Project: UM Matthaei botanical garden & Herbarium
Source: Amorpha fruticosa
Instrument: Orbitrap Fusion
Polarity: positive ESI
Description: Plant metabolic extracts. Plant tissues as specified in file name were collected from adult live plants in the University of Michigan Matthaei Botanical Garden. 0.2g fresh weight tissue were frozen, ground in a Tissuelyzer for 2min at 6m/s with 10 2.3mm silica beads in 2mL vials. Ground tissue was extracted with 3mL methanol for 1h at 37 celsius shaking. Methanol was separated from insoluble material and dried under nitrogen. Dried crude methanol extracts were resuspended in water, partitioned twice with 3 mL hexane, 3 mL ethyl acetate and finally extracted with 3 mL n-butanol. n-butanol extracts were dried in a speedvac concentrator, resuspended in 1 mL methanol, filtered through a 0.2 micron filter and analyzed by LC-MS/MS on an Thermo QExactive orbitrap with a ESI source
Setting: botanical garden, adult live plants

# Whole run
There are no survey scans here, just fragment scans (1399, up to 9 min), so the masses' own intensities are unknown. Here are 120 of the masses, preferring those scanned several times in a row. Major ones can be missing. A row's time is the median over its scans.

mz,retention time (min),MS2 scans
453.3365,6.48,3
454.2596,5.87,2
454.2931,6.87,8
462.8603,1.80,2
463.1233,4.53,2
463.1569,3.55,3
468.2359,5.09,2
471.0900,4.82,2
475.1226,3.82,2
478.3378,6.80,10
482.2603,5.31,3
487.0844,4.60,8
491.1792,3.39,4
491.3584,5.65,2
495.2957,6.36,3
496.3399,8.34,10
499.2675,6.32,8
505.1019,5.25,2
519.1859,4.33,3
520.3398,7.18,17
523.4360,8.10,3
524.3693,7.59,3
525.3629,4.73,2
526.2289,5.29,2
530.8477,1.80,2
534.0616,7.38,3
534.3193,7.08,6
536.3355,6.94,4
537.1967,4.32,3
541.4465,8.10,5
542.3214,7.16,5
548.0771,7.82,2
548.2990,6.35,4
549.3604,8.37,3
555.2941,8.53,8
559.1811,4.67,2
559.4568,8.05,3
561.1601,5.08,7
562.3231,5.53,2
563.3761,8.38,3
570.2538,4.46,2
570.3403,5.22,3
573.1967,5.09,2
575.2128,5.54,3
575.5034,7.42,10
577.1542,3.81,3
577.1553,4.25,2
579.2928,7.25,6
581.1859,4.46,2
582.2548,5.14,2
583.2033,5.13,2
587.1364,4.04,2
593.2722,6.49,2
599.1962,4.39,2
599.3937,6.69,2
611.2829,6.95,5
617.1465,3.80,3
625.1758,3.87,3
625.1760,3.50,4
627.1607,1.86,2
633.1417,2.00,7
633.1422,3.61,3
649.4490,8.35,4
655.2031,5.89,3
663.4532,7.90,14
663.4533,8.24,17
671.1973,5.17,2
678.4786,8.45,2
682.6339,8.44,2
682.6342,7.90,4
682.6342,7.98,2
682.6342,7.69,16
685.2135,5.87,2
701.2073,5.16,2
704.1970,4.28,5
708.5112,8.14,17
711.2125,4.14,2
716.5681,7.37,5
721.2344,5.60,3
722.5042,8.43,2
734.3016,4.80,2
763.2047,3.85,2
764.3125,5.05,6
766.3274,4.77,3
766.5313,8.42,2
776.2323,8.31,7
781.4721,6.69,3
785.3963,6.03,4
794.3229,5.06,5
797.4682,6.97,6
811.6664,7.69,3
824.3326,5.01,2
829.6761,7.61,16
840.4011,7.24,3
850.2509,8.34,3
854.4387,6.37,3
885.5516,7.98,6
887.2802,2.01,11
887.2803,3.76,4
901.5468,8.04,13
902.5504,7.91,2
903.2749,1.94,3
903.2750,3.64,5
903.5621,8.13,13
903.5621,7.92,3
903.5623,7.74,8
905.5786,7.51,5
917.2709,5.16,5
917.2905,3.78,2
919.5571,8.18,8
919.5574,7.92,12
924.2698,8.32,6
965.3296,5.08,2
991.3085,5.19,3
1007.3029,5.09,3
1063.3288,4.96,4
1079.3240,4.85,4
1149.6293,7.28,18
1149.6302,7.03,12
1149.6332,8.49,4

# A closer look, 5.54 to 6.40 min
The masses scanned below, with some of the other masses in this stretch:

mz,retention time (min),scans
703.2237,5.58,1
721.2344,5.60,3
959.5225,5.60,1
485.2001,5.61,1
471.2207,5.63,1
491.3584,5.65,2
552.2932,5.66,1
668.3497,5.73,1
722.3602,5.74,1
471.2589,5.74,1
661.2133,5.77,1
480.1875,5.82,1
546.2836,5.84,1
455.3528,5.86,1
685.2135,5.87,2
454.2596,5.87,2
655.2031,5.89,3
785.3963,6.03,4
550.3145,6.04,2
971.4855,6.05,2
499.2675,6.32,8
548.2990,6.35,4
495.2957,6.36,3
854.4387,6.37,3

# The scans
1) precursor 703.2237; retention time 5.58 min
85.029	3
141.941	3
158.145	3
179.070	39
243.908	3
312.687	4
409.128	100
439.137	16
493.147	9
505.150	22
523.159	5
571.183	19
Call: Ion formula probably C34H39O16+.
Peak formulas, by exact mass:
  m/z 179.070 C10H11O3+
  m/z 409.128 C23H21O7+
  m/z 505.150 C28H25O9+
  m/z 523.159 C28H27O10+
  m/z 571.183 C29H31O12+
Possible structures for C34H38O16 [M+H]+ (probability):
  29% C=C(COC1OC(COC2OCC(O)C(O)C2O)C(O)C(O)C1O)C1Cc2c(ccc3c(=O)c4c(oc23)COc2cc(OC)c(OC)cc2-4)O1
  71% something else

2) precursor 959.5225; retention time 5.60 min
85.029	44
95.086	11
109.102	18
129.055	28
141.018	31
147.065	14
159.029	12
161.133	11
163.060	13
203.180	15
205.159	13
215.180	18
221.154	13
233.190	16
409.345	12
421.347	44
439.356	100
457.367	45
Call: Ion C48H79O19+, likely [M+H]+ of C48H78O19; structure open.
Peak formulas, by exact mass:
  m/z 85.029 C4H5O2+
  m/z 95.086 C7H11+
  m/z 109.102 C8H13+
  m/z 129.055 C6H9O3+
  m/z 141.018 C6H5O4+
  m/z 147.065 C6H11O4+
  m/z 159.029 C6H7O5+
  m/z 161.133 C12H17+
  m/z 163.060 C6H11O5+
  m/z 203.180 C15H23+
  m/z 205.159 C14H21O+
  m/z 215.180 C16H23+
  m/z 221.154 C14H21O2+
  m/z 233.190 C16H25O+
  m/z 421.347 C30H45O+
  m/z 439.356 C30H47O2+
Possible structures for C48H78O19 [M+H]+ (probability):
  20% CC1OC(OC2C(OC3C(OC4CCC5(C)C(CCC6(C)C5CC=C5C7CC(C)(CO)CC(O)C7(C)CCC56C)C4(C)CO)OC(C(=O)O)C(O)C3O)OC(CO)C(O)C2O)C(O)C(O)C1O
  10% soyasaponin A3, CC1OC(OC2C(OC3C(OC4CCC5(C)C(CCC6(C)C5CC=C5C7CC(C)(C)C(O)C(O)C7(C)CCC56C)C4(C)CO)OC(C(=O)O)C(O)C3O)OC(CO)C(O)C2O)C(O)C(O)C1O
  70% something else

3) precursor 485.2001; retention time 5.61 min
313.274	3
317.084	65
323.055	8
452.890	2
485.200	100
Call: Ion formula probably C21H34NaO11+. This scan alone may not settle the call.
Peak formulas, by exact mass:
  m/z 317.084 C11H18NaO9+
  m/z 485.200 C21H34NaO11+ (precursor)

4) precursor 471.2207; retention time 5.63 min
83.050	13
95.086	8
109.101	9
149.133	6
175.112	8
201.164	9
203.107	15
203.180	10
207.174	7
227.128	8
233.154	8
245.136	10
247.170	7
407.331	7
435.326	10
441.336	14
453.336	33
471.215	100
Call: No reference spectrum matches. No formula scored well. Fragments with one fitting formula: 149.133 C11H17+, 109.101 C8H13+, 95.086 C7H11+, 83.050 C5H7O+.

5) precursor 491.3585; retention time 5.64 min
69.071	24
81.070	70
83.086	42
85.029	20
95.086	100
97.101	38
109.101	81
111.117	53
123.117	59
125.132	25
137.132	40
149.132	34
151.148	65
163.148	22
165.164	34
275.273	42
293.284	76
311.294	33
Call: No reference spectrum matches. Formula candidates: C26H51O8+ 0.57; C27H47N4O4+ 0.19. The first would be C26H50O8 as [M+H]+. Assuming C26H51O8+: assigned product ions: 293.284 C20H37O+, 165.164 C12H21+, 163.148 C12H19+, 151.148 C11H19+, 149.132 C11H17+, 137.132 C10H17+, 125.132 C9H17+, 123.117 C9H15+, 111.117 C8H15+, 109.101 C8H13+, 97.101 C7H13+, 95.086 C7H11+, 85.029 C4H5O2+, 83.086 C6H11+, 81.070 C6H9+, 69.071 C5H9+.

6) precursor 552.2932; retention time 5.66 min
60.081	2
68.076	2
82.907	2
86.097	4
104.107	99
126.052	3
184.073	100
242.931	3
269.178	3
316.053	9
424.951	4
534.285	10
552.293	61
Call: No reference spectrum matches. Formula candidates: C30H43NNaO7+ 0.68; C32H42NO7+ 0.30. The first would be C30H43NO7 as [M+Na]+. Assuming C30H43NNaO7+: fragments: 534.285 C30H41NNaO6+, 104.107 C5H14NO+, 86.097 C5H12N+.

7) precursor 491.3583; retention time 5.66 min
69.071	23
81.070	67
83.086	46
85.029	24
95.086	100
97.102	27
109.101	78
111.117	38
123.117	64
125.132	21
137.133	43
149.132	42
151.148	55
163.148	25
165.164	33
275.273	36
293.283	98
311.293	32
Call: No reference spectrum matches. Formula candidates: C26H51O8+ 0.75; C27H47N4O4+ 0.11. The first would be C26H50O8 as [M+H]+. Assuming C26H51O8+: assigned product ions: 293.283 C20H37O+, 165.164 C12H21+, 163.148 C12H19+, 151.148 C11H19+, 149.132 C11H17+, 137.133 C10H17+, 125.132 C9H17+, 123.117 C9H15+, 111.117 C8H15+, 109.101 C8H13+, 97.102 C7H13+, 95.086 C7H11+, 85.029 C4H5O2+, 83.086 C6H11+, 81.070 C6H9+, 69.071 C5H9+.

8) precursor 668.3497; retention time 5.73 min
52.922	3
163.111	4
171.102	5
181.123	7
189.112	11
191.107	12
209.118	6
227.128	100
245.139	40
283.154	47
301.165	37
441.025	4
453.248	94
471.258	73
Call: Ion formula probably C30H54NO15+. This scan alone may not settle the call.
Peak formulas, by exact mass:
  m/z 171.102 C9H15O3+
  m/z 181.123 C11H17O2+
  m/z 189.112 C9H17O4+
  m/z 191.107 C12H15O2+
  m/z 209.118 C12H17O3+
  m/z 227.128 C12H19O4+
  m/z 245.139 C12H21O5+
  m/z 283.154 C15H23O5+
  m/z 301.165 C15H25O6+
  m/z 471.258 C24H39O9+

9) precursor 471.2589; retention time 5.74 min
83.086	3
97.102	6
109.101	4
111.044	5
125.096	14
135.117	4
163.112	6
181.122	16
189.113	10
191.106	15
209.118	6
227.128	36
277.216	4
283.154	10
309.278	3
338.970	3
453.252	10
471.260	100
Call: Ion formula probably C24H39O9+.
Peak formulas, by exact mass:
  m/z 83.086 C6H11+
  m/z 97.102 C7H13+
  m/z 109.101 C8H13+
  m/z 111.044 C6H7O2+
  m/z 125.096 C8H13O+
  m/z 135.117 C10H15+
  m/z 163.112 C11H15O+
  m/z 181.122 C11H17O2+
  m/z 189.113 C9H17O4+
  m/z 191.106 C12H15O2+
  m/z 209.118 C12H17O3+
  m/z 227.128 C12H19O4+
  m/z 277.216 C18H29O2+
  m/z 283.154 C15H23O5+
  m/z 309.278 C20H37O2+
  m/z 471.260 C24H39O9+ (precursor)

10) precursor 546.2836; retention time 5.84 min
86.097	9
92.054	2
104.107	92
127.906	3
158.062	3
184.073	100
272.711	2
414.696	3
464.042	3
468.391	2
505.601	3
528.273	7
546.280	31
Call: A weak lead: LPC 18:5;O2, C26H44NO9P, [M+H]+.
Peak formulas, by exact mass:
  m/z 86.097 C5H12N+
  m/z 104.107 C5H14NO+
  m/z 184.073 C5H15NO4P+
  m/z 528.273 C26H43NO8P+ loss of H2O
  m/z 546.280 C26H45NO9P+ (precursor)

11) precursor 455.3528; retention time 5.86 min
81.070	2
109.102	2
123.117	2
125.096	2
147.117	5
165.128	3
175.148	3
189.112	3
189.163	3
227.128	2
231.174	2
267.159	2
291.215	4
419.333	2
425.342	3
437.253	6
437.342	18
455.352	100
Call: Ion formula probably C30H47O3+.
Peak formulas, by exact mass:
  m/z 81.070 C6H9+
  m/z 109.102 C8H13+
  m/z 123.117 C9H15+
  m/z 125.096 C8H13O+
  m/z 147.117 C11H15+
  m/z 165.128 C11H17O+
  m/z 175.148 C13H19+
  m/z 189.163 C14H21+
  m/z 419.333 C30H43O+ loss of 2 H2O
  m/z 425.342 C29H45O2+ loss of CH2O
  m/z 437.342 C30H45O2+ loss of H2O
  m/z 455.352 C30H47O3+ (precursor)

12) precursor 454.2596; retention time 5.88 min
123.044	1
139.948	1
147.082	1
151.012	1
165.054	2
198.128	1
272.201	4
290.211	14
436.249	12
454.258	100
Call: Ion formula probably C27H36NO5+.
Peak formulas, by exact mass:
  m/z 123.044 C7H7O2+
  m/z 198.128 C14H16N+
  m/z 272.201 C18H26NO+
  m/z 290.211 C18H28NO2+
  m/z 436.249 C27H34NO4+ loss of H2O
  m/z 454.258 C27H36NO5+ (precursor)

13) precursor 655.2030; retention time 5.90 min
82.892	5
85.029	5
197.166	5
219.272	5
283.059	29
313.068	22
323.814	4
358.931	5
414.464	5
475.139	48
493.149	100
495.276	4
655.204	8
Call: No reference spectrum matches. Formula candidates: C34H39O9S2+ 0.26.

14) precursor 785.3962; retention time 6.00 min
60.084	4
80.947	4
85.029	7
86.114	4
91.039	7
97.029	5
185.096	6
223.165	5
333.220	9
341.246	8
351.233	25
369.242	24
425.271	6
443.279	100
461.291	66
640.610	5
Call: Ion formula probably C39H61O16+. Class: Steroids and steroid derivatives.
Peak formulas, by exact mass:
  m/z 85.029 C4H5O2+
  m/z 91.039 C3H7O3+
  m/z 97.029 C5H5O2+
  m/z 185.096 C13H13O+
  m/z 351.233 C24H31O2+
  m/z 425.271 C27H37O4+
  m/z 443.279 C27H39O5+
  m/z 461.291 C27H41O6+

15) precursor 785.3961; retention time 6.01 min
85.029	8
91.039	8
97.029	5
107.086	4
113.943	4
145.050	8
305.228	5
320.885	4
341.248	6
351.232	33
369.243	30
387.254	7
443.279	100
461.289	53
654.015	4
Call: Ion formula probably C39H61O16+. Class: Steroids and steroid derivatives.
Peak formulas, by exact mass:
  m/z 85.029 C4H5O2+
  m/z 91.039 C3H7O3+
  m/z 97.029 C5H5O2+
  m/z 145.050 C6H9O4+
  m/z 305.228 C23H29+
  m/z 341.248 C23H33O2+
  m/z 351.232 C24H31O2+
  m/z 369.243 C24H33O3+
  m/z 387.254 C24H35O4+
  m/z 443.279 C27H39O5+
  m/z 461.289 C27H41O6+

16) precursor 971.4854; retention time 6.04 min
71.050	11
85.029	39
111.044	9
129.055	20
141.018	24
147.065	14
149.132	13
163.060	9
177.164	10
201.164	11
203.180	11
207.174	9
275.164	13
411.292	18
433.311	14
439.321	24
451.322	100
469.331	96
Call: [M+H]+ of C48H74O20; a weak lead is CC1OC(OC2C(OC3C(OC4CCC5(C)C(CCC6(C)C5CC=C5C7CC(C)(C(=O)O)CC(=O)C7(C)CCC56C)C4(C)CO)OC(C(=O)O)C(O)C3O)OC(CO)C(O)C2O)C(O)C(O)C1O or something close to it.
Peak formulas, by exact mass:
  m/z 71.050 C4H7O+
  m/z 85.029 C4H5O2+
  m/z 111.044 C6H7O2+
  m/z 129.055 C6H9O3+
  m/z 141.018 C6H5O4+
  m/z 147.065 C6H11O4+
  m/z 149.132 C11H17+
  m/z 163.060 C6H11O5+
  m/z 177.164 C13H21+
  m/z 201.164 C15H21+
  m/z 203.180 C15H23+
  m/z 275.164 C17H23O3+
  m/z 411.292 C27H39O3+
  m/z 433.311 C30H41O2+
  m/z 439.321 C29H43O3+
  m/z 451.322 C30H43O3+
  m/z 469.331 C30H45O4+

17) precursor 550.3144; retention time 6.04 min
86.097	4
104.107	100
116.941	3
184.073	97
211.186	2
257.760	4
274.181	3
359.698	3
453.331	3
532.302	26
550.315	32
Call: A weak lead: LPC 18:3;O2, C26H48NO9P, [M+H]+.
Peak formulas, by exact mass:
  m/z 86.097 C5H12N+
  m/z 104.107 C5H14NO+
  m/z 184.073 C5H15NO4P+
  m/z 550.315 C26H49NO9P+ (precursor)

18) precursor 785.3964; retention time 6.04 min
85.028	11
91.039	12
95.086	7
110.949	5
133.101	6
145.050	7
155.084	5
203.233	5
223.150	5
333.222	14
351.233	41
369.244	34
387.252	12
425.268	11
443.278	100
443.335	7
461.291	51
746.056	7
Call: Ion formula probably C39H61O16+. Class: Steroids and steroid derivatives.
Peak formulas, by exact mass:
  m/z 85.028 C4H5O2+
  m/z 91.039 C3H7O3+
  m/z 95.086 C7H11+
  m/z 133.101 C10H13+
  m/z 145.050 C6H9O4+
  m/z 333.222 C24H29O+
  m/z 351.233 C24H31O2+
  m/z 369.244 C24H33O3+
  m/z 461.291 C27H41O6+

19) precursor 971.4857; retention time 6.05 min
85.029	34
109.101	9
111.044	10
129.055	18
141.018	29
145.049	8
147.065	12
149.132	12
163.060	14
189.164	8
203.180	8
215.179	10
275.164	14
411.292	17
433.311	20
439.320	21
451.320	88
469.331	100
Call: [M+H]+ of C48H74O20; a weak lead is CC1OC(OC2C(OC3C(OC4CCC5(C)C(CCC6(C)C5CC=C5C7CC(C)(C(=O)O)CC(=O)C7(C)CCC56C)C4(C)CO)OC(C(=O)O)C(O)C3O)OC(CO)C(O)C2O)C(O)C(O)C1O or something close to it.
Peak formulas, by exact mass:
  m/z 85.029 C4H5O2+
  m/z 109.101 C8H13+
  m/z 111.044 C6H7O2+
  m/z 129.055 C6H9O3+
  m/z 141.018 C6H5O4+
  m/z 145.049 C6H9O4+
  m/z 147.065 C6H11O4+
  m/z 149.132 C11H17+
  m/z 163.060 C6H11O5+
  m/z 189.164 C14H21+
  m/z 203.180 C15H23+
  m/z 215.179 C16H23+
  m/z 411.292 C27H39O3+
  m/z 433.311 C30H41O2+
  m/z 451.320 C30H43O3+
  m/z 469.331 C30H45O4+

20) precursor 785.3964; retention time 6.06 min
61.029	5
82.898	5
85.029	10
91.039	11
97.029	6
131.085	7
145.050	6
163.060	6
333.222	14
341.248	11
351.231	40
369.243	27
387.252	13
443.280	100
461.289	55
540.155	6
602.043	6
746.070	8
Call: Ion formula probably C39H61O16+. Class: Steroids and steroid derivatives.
Peak formulas, by exact mass:
  m/z 61.029 C2H5O2+
  m/z 85.029 C4H5O2+
  m/z 91.039 C3H7O3+
  m/z 97.029 C5H5O2+
  m/z 131.085 C10H11+
  m/z 145.050 C6H9O4+
  m/z 163.060 C6H11O5+
  m/z 333.222 C24H29O+
  m/z 341.248 C23H33O2+
  m/z 369.243 C24H33O3+
  m/z 443.280 C27H39O5+

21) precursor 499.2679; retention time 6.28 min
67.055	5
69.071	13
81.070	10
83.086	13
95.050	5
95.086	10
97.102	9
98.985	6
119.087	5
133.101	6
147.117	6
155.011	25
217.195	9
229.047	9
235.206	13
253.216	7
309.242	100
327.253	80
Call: A weak lead: LPG 16:1;O, C22H43O10P, [M+H]+.
Peak formulas, by exact mass:
  m/z 67.055 C5H7+
  m/z 69.071 C5H9+
  m/z 81.070 C6H9+
  m/z 83.086 C6H11+
  m/z 95.050 C6H7O+
  m/z 95.086 C7H11+
  m/z 97.102 C7H13+
  m/z 98.985 H4O4P+
  m/z 119.087 C9H11+
  m/z 133.101 C10H13+
  m/z 147.117 C11H15+
  m/z 155.011 C3H8O5P+
  m/z 217.195 C16H25+
  m/z 229.047 C6H14O7P+
  m/z 235.206 C16H27O+
  m/z 253.216 C16H29O2+
  m/z 309.242 C19H33O3+
  m/z 327.253 C19H35O4+

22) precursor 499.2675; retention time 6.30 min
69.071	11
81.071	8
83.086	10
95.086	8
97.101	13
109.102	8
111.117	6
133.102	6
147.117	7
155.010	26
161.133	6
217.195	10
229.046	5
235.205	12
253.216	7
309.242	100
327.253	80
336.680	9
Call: A weak lead: LPG 16:1;O, C22H43O10P, [M+H]+.
Peak formulas, by exact mass:
  m/z 69.071 C5H9+
  m/z 81.071 C6H9+
  m/z 83.086 C6H11+
  m/z 95.086 C7H11+
  m/z 97.101 C7H13+
  m/z 109.102 C8H13+
  m/z 111.117 C8H15+
  m/z 133.102 C10H13+
  m/z 147.117 C11H15+
  m/z 155.010 C3H8O5P+
  m/z 161.133 C12H17+
  m/z 217.195 C16H25+
  m/z 235.205 C16H27O+
  m/z 309.242 C19H33O3+
  m/z 327.253 C19H35O4+

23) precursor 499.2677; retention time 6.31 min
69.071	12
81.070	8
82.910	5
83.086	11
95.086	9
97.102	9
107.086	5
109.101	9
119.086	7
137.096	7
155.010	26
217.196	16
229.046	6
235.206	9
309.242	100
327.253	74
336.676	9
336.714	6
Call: A weak lead: LPG 16:1;O, C22H43O10P, [M+H]+.
Peak formulas, by exact mass:
  m/z 69.071 C5H9+
  m/z 81.070 C6H9+
  m/z 83.086 C6H11+
  m/z 95.086 C7H11+
  m/z 97.102 C7H13+
  m/z 107.086 C8H11+
  m/z 109.101 C8H13+
  m/z 119.086 C9H11+
  m/z 137.096 C9H13O+
  m/z 155.010 C3H8O5P+
  m/z 217.196 C16H25+
  m/z 235.206 C16H27O+
  m/z 309.242 C19H33O3+
  m/z 327.253 C19H35O4+

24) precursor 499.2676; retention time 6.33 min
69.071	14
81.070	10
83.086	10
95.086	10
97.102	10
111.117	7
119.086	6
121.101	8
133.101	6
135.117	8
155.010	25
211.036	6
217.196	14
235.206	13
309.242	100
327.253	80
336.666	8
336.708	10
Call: A weak lead: LPG 16:1;O, C22H43O10P, [M+H]+.
Peak formulas, by exact mass:
  m/z 69.071 C5H9+
  m/z 81.070 C6H9+
  m/z 83.086 C6H11+
  m/z 95.086 C7H11+
  m/z 97.102 C7H13+
  m/z 111.117 C8H15+
  m/z 119.086 C9H11+
  m/z 121.101 C9H13+
  m/z 133.101 C10H13+
  m/z 135.117 C10H15+
  m/z 155.010 C3H8O5P+
  m/z 217.196 C16H25+
  m/z 235.206 C16H27O+
  m/z 309.242 C19H33O3+
  m/z 327.253 C19H35O4+

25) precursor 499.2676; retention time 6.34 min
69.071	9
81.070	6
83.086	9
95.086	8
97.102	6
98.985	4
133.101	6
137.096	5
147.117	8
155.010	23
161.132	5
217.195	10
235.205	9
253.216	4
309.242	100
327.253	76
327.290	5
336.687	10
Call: A weak lead: LPG 16:1;O, C22H43O10P, [M+H]+.
Peak formulas, by exact mass:
  m/z 69.071 C5H9+
  m/z 81.070 C6H9+
  m/z 83.086 C6H11+
  m/z 95.086 C7H11+
  m/z 97.102 C7H13+
  m/z 98.985 H4O4P+
  m/z 133.101 C10H13+
  m/z 137.096 C9H13O+
  m/z 147.117 C11H15+
  m/z 155.010 C3H8O5P+
  m/z 161.132 C12H17+
  m/z 217.195 C16H25+
  m/z 253.216 C16H29O2+
  m/z 309.242 C19H33O3+
  m/z 327.253 C19H35O4+
  m/z 327.290 C20H39O3+

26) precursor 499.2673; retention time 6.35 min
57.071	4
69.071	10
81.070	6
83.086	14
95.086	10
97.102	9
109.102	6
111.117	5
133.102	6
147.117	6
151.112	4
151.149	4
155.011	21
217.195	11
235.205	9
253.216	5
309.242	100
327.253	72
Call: A weak lead: LPG 16:1;O, C22H43O10P, [M+H]+.
Peak formulas, by exact mass:
  m/z 57.071 C4H9+
  m/z 69.071 C5H9+
  m/z 81.070 C6H9+
  m/z 83.086 C6H11+
  m/z 95.086 C7H11+
  m/z 97.102 C7H13+
  m/z 109.102 C8H13+
  m/z 111.117 C8H15+
  m/z 133.102 C10H13+
  m/z 147.117 C11H15+
  m/z 151.112 C10H15O+
  m/z 151.149 C11H19+
  m/z 155.011 C3H8O5P+
  m/z 217.195 C16H25+
  m/z 253.216 C16H29O2+
  m/z 309.242 C19H33O3+
  m/z 327.253 C19H35O4+

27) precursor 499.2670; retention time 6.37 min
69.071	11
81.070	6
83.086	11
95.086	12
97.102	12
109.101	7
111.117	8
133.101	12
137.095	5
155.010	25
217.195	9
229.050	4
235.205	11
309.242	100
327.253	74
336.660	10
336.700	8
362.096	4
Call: A weak lead: LPG 16:1;O, C22H43O10P, [M+H]+.
Peak formulas, by exact mass:
  m/z 69.071 C5H9+
  m/z 81.070 C6H9+
  m/z 83.086 C6H11+
  m/z 95.086 C7H11+
  m/z 97.102 C7H13+
  m/z 109.101 C8H13+
  m/z 111.117 C8H15+
  m/z 133.101 C10H13+
  m/z 155.010 C3H8O5P+
  m/z 217.195 C16H25+
  m/z 229.050 C13H9O4+
  m/z 235.205 C16H27O+
  m/z 309.242 C19H33O3+
  m/z 327.253 C19H35O4+

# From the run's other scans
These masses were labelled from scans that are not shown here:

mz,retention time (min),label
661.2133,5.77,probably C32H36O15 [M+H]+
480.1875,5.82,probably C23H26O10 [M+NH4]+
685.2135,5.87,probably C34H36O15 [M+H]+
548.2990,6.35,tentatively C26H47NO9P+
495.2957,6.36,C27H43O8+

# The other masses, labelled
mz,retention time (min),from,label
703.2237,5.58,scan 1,tentatively C34H39O16+
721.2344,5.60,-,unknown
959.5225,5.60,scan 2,probably C48H78O19 [M+H]+
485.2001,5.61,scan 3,tentatively C21H34NaO11+
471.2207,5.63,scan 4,unknown
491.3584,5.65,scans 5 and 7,unknown
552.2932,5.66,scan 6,unknown
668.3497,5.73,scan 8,tentatively C30H54NO15+
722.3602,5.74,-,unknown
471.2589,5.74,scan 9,tentatively C24H39O9+
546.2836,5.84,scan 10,"tentatively LPC 18:5;O2, C26H44NO9P [M+H]+"
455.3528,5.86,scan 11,tentatively C30H47O3+
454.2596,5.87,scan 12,tentatively C27H36NO5+
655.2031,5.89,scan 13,unknown
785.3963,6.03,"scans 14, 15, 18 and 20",tentatively C39H61O16+
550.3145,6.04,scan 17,"tentatively LPC 18:3;O2, C26H48NO9P [M+H]+"
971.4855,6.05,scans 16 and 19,"tentatively CC1OC(OC2C(OC3C(OC4CCC5(C)C(CCC6(C)C5CC=C5C7CC(C)(C(=O)O)CC(=O)C7(C)CCC56C)C4(C)CO)OC(C(=O)O)C(O)C3O)OC(CO)C(O)C2O)C(O)C(O)C1O or an isomer, C48H74O20 [M+H]+"
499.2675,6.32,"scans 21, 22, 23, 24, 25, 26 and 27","tentatively LPG 16:1;O, C22H43O10P [M+H]+"
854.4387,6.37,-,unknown